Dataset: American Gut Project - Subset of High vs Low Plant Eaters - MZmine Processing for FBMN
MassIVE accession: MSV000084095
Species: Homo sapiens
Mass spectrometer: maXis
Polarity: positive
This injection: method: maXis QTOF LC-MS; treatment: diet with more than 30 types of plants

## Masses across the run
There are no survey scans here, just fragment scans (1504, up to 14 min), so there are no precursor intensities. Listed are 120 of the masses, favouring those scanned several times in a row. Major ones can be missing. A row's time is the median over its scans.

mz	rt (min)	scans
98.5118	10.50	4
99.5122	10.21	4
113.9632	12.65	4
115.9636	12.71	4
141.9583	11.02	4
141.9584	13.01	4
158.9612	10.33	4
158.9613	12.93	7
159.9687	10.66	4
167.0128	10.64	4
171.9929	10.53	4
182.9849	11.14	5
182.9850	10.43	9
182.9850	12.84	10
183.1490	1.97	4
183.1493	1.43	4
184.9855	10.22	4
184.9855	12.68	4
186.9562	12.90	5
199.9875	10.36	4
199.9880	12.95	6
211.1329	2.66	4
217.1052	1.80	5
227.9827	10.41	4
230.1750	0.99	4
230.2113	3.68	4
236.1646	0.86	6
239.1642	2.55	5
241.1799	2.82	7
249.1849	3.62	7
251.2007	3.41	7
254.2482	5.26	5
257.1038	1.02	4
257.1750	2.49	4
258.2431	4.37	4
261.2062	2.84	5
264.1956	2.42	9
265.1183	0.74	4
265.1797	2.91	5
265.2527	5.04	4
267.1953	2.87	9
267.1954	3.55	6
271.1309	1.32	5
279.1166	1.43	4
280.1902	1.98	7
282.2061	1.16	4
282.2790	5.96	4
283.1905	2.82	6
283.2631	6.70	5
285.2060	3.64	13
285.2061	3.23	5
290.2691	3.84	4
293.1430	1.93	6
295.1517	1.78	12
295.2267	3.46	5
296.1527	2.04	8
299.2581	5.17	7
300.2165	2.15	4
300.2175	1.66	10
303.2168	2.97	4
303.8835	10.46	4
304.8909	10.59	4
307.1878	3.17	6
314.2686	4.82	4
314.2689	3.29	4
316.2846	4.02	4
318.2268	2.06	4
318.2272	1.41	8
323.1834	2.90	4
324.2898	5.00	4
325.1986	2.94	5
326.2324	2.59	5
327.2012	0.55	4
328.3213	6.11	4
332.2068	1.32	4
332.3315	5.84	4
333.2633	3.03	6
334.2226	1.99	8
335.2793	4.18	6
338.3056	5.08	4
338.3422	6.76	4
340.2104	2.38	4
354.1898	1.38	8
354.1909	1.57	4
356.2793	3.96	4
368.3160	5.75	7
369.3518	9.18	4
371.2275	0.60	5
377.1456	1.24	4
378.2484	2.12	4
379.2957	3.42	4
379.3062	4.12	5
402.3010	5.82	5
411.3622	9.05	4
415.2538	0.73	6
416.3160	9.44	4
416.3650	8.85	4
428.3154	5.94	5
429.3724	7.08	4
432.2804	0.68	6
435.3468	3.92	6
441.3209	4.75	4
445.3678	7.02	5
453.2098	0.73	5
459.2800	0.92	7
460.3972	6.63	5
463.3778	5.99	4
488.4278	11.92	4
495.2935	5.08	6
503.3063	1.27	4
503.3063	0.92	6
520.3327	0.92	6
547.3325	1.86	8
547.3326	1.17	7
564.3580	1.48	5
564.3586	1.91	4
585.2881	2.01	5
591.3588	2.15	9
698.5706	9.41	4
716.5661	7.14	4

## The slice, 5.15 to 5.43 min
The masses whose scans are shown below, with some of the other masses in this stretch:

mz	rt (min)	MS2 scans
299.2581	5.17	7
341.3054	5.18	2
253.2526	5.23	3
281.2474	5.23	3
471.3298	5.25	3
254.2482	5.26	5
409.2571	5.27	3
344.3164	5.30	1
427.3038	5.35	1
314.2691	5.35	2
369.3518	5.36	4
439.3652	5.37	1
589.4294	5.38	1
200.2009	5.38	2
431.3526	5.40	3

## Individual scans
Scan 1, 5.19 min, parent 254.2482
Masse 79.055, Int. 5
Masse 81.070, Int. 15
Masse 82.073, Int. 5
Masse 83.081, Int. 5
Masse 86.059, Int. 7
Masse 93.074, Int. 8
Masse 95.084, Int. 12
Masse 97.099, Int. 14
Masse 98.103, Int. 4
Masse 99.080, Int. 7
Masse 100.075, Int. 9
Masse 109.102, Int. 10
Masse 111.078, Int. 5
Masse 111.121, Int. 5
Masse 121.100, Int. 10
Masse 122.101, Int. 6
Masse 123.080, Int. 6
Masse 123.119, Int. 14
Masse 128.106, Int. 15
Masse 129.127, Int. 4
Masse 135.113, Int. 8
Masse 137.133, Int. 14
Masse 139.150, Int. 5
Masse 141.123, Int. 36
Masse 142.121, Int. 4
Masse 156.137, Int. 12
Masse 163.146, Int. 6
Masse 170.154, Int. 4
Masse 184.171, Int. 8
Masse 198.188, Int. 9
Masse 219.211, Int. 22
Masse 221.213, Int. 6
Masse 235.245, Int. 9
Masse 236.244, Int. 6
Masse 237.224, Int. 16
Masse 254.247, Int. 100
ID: Losses from the precursor: H2O + NH3 to 219.211. Best ion formula, uncertain: C16H32NO+.

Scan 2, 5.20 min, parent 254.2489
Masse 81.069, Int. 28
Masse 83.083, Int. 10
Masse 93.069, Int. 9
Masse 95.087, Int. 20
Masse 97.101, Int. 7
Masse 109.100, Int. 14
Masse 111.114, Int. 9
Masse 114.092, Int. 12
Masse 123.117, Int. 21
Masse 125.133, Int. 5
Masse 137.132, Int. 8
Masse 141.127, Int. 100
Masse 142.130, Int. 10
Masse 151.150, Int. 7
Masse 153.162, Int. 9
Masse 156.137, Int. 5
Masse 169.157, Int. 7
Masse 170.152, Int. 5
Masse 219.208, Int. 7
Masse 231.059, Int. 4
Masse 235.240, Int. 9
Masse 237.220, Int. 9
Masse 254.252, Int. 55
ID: Tentative formulas, best first: C16H32NO+ 0.75. Assuming C16H32NO+: fragment formulas: 141.127 C9H17O+, 123.117 C9H15+, 114.092 C6H12NO+, 81.069 C6H9+. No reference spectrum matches.

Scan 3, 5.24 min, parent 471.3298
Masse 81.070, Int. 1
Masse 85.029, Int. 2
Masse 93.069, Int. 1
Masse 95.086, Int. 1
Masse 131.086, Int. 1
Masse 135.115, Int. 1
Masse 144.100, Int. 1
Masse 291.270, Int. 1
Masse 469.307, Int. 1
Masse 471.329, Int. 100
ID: [M+Na]+ of C24H48O7; a weak lead is CCCCCCCCCCCCCC(=O)OCCOCCOCCOCCOCCO or something close to it. Another ion of the same compound would help confirm this.

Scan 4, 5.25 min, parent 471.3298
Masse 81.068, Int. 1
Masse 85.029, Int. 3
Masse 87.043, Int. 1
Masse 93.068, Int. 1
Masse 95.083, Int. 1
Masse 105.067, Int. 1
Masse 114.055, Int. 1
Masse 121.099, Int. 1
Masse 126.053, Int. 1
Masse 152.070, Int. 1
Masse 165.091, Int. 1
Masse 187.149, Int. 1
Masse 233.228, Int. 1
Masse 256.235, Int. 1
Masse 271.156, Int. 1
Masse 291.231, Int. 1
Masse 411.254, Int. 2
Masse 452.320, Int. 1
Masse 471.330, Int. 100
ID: [M+Na]+ of C24H48O7; a weak lead is CCCCCCCCCCCCCC(=O)OCCOCCOCCOCCOCCO or something close to it. Another ion of the same compound would help confirm this.

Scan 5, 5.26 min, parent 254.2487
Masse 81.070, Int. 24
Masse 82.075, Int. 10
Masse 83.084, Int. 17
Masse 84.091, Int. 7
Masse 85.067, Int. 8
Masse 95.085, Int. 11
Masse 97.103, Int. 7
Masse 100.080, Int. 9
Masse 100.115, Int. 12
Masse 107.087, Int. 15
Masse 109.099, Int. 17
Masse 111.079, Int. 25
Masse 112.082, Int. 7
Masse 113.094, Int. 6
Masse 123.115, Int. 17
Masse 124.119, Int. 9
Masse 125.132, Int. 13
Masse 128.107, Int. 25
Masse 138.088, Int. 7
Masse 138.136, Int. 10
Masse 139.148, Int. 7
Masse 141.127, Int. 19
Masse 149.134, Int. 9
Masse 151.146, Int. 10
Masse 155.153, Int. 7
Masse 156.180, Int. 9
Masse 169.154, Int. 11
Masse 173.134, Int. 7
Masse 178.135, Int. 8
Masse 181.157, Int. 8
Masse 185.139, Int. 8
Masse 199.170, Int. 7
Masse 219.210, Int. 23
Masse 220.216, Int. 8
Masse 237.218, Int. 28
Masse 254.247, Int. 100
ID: Best ion formula, uncertain: C16H32NO+.

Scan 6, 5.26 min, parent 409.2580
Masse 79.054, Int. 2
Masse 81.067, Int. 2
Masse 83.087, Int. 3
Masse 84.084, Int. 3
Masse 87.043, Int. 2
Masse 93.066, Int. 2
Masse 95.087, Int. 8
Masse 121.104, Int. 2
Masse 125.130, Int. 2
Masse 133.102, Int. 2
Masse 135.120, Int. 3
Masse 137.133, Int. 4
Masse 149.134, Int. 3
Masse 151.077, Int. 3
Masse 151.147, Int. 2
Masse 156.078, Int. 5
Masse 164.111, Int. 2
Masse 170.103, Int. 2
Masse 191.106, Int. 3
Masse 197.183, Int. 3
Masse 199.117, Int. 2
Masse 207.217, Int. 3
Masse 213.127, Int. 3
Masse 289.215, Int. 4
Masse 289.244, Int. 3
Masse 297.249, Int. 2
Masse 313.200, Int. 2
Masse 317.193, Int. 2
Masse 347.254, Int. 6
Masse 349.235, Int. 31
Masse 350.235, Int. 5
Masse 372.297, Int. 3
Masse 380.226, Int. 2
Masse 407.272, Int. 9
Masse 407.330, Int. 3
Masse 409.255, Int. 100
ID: By mass alone: 170.103 C6H12N5O+, 151.147 C11H19+, 137.133 C10H17+, 87.043 C4H7O2+, 79.054 C6H7+. No formula scored well. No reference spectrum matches.

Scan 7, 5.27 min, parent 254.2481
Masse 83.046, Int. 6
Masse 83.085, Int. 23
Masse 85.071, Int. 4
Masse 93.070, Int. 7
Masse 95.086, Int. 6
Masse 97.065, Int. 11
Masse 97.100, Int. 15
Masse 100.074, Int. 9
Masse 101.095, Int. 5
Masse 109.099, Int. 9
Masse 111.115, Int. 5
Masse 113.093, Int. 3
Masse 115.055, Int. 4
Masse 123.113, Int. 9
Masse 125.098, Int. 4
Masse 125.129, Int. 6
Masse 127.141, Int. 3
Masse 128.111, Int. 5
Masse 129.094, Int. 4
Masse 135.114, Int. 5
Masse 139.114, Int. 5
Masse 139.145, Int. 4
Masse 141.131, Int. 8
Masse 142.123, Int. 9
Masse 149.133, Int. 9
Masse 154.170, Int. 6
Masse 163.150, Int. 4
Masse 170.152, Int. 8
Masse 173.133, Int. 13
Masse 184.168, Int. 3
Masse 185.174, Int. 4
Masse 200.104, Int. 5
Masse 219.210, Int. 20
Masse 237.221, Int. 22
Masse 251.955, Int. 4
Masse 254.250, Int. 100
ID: Losses from the precursor: NH3 to 237.221, H2O + NH3 to 219.210. By mass alone: 142.123 C8H16NO+, 97.065 C6H9O+, 83.085 C6H11+. Tentative formulas, best first: C16H32NO+ 0.75. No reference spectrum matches.

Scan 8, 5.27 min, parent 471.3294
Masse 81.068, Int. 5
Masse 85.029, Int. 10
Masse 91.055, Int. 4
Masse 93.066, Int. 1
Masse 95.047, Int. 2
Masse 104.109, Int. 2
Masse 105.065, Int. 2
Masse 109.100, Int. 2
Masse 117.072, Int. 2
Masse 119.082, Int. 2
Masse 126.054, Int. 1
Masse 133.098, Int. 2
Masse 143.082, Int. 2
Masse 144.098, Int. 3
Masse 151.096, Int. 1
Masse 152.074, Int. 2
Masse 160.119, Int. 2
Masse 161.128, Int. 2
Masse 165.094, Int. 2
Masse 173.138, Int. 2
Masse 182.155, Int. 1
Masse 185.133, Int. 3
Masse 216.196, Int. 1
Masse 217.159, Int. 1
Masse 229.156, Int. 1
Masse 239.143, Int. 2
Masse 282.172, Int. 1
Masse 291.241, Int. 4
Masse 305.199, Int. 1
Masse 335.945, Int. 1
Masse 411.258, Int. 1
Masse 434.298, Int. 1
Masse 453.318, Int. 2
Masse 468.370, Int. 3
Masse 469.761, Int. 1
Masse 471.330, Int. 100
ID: Losses from the precursor: H2O to 453.318. The ion is C24H48NaO7+. Another ion of the same compound would help confirm this.

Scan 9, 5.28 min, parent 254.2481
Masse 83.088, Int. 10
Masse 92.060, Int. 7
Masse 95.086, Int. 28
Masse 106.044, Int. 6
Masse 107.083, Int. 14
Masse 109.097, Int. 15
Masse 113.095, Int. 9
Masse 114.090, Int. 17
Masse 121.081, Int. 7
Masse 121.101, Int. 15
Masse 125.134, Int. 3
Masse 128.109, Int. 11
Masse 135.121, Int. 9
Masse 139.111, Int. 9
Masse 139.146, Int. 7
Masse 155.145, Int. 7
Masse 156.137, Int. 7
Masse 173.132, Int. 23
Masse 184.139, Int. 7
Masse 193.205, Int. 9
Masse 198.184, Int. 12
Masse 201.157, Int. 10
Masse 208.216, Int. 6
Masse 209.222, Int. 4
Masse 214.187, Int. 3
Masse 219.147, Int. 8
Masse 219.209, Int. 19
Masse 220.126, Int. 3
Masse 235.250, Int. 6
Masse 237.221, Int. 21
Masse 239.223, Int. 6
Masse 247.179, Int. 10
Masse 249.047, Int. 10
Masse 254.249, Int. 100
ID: Losses from the precursor: NH3 to 237.221, C4H8 to 198.184. No formula scored well. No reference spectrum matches.

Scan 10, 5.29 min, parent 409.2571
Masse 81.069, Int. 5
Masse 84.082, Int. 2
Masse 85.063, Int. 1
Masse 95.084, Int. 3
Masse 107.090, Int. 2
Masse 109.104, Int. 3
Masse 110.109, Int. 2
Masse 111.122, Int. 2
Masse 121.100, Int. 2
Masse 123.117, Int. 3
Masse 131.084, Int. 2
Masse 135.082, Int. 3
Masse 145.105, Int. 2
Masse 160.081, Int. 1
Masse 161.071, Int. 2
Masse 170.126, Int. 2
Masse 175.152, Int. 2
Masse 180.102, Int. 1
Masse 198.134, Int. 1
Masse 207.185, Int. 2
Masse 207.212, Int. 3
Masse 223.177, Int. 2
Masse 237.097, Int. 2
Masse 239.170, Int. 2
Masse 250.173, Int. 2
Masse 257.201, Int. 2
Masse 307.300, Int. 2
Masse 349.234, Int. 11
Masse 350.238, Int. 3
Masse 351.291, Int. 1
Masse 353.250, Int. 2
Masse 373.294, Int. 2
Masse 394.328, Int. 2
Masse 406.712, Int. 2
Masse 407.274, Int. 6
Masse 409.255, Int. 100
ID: By mass alone: 123.117 C9H15+, 81.069 C6H9+. No formula scored well. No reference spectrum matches.

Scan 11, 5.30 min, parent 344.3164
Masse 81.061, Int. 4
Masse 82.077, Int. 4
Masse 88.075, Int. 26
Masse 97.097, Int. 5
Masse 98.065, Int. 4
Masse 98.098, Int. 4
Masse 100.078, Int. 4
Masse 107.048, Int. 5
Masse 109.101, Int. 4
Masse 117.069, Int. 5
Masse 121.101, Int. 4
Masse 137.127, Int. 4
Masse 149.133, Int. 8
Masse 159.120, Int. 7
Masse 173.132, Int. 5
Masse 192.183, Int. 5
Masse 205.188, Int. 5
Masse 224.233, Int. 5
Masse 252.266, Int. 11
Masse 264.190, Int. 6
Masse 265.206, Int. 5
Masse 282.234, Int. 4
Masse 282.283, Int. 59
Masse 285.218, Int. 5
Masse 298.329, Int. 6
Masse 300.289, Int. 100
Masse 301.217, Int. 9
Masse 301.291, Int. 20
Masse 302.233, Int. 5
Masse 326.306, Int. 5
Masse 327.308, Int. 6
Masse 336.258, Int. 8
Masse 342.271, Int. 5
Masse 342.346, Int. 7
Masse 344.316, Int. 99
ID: Peaks explained: 326.306 C20H40NO2+, 300.289 C18H38NO2+, 173.132 C13H17+, 117.069 C9H9+, 107.048 C7H7O+, 88.075 C4H10NO+. The ion is C20H42NO3+.

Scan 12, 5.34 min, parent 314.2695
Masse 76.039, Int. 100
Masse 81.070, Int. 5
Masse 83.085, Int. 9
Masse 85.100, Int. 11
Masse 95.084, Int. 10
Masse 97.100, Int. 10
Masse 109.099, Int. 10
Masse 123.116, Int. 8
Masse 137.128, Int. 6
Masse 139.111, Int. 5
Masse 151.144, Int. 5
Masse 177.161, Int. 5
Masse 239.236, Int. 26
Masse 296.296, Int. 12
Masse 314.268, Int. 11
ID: Losses from the precursor: C2H5NO2 to 239.236. Likely N-palmitoylglycine, CCCCCCCCCCCCCCCC(=O)NCC(=O)O or a close isomer (C18H35NO3, [M+H]+). Likely class: Carboxylic acids and derivatives.

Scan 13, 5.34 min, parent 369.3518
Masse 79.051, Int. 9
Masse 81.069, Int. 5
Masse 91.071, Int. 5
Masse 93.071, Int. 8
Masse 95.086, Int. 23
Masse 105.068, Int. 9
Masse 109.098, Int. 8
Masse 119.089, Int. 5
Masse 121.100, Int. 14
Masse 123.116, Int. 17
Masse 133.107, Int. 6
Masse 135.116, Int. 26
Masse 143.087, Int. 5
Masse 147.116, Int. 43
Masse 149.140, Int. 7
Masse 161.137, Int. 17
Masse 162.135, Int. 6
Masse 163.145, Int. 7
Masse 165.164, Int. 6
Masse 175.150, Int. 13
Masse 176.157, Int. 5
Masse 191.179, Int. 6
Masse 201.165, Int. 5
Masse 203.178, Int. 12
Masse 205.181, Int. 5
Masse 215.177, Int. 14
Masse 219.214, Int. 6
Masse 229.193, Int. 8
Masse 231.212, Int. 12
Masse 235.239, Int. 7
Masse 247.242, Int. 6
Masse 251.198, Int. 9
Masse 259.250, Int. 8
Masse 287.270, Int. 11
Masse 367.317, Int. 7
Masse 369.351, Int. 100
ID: Assigned product ions: 147.116 C11H15+, 135.116 C10H15+, 95.086 C7H11+. The ion is C27H45+.

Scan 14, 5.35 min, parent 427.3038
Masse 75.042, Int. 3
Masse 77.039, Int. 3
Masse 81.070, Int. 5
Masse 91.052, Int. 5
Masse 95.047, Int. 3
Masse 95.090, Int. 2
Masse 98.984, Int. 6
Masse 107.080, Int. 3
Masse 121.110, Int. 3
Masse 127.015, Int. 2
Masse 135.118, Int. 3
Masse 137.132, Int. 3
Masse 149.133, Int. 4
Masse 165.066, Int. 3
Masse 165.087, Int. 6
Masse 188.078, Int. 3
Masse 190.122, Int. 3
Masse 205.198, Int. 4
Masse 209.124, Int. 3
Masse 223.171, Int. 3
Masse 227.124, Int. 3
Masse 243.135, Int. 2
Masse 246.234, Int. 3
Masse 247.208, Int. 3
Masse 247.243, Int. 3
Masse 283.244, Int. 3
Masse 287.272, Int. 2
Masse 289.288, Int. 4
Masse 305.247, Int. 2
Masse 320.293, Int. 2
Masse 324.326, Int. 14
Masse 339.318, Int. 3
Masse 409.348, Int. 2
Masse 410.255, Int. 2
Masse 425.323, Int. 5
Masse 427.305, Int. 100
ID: By mass alone: 137.132 C10H17+, 107.080 C3H11N2O2+, 81.070 C6H9+, 77.039 C6H5+. No formula scored well. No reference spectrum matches.

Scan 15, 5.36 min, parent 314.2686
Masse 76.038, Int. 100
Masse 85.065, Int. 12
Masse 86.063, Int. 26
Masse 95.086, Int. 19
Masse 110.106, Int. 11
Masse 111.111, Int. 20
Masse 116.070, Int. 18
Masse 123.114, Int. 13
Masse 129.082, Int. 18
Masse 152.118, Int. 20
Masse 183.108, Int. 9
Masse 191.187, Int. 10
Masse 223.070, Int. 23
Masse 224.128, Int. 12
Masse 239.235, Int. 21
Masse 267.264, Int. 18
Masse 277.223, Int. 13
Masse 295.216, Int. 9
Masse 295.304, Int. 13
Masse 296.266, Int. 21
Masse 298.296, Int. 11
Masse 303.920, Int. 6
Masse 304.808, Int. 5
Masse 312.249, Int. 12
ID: Losses from the precursor: C2H5NO2 to 239.235. Fragments: 239.235 C16H31O+, 76.038 C2H6NO2+. [M+H]+ of C18H35NO3; a weak lead is N-palmitoylglycine, CCCCCCCCCCCCCCCC(=O)NCC(=O)O or something close to it. Much of the strong signal is not assigned to this ion.

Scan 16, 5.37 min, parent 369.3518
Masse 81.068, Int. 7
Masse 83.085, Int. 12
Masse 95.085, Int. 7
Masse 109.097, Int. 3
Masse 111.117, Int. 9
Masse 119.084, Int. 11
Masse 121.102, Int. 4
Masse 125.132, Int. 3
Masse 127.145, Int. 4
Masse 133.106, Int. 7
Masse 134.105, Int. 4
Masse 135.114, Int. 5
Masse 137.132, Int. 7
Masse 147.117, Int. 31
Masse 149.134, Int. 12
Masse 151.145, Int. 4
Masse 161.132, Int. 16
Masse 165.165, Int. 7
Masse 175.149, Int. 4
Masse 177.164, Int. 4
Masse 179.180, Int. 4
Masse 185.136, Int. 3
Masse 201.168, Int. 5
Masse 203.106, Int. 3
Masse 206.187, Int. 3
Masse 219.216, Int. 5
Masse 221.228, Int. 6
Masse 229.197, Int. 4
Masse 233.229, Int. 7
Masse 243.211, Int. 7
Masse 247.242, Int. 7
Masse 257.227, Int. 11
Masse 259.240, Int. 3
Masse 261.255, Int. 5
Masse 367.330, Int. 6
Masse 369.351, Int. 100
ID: The ion is C27H45+. Likely class: Steroids and steroid derivatives.
Structure candidates for C27H46O [M+H-H2O]+, most likely first:
- Cholesterol, CC(C)CCCC(C)C1CCC2C3CC=C4CC(O)CCC4(C)C3CCC12C, p=0.11
- CC(C)CCCC(C)C1CCC2C3C(O)CC4=CCCCC4(C)C3CCC12C, p=0.04
- CC(C)CCCC(C)C1CCC2C3CC(O)C4=CCCCC4(C)C3CCC12C, p=0.03
- not listed, p=0.82

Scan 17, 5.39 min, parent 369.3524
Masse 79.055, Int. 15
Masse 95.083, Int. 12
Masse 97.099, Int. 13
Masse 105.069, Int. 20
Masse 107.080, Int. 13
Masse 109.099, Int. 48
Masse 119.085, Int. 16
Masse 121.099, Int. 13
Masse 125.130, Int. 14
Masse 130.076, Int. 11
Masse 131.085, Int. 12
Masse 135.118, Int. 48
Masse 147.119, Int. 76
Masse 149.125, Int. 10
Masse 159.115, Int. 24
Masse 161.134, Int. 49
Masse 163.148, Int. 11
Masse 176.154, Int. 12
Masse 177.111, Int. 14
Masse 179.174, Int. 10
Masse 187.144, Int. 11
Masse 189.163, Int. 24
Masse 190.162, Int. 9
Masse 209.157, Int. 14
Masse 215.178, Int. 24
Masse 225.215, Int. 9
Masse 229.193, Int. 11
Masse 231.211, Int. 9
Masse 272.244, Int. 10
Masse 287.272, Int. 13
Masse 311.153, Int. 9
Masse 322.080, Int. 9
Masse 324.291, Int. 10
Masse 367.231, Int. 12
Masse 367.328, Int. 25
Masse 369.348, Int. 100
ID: By mass alone: 163.148 C12H19+, 131.085 C10H11+, 119.085 C9H11+, 105.069 C8H9+, 79.055 C6H7+. No formula scored well. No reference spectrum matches.

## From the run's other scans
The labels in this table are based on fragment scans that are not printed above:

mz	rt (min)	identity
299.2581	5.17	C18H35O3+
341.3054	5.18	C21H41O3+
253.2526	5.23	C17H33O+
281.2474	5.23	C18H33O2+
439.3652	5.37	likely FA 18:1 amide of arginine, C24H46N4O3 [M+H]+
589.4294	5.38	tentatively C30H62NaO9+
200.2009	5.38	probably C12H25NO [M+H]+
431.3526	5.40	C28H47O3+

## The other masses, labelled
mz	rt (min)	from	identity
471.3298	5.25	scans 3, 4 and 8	tentatively CCCCCCCCCCCCCC(=O)OCCOCCOCCOCCOCCO or an isomer, C24H48O7 [M+Na]+, usually a lab contaminant
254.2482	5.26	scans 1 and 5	tentatively C16H32NO+
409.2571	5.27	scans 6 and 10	not assigned
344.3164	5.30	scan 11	C20H42NO3+
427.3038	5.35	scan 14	not assigned
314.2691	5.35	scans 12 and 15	likely N-palmitoylglycine or an isomer, C18H35NO3 [M+H]+
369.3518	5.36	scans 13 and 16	probably C27H45+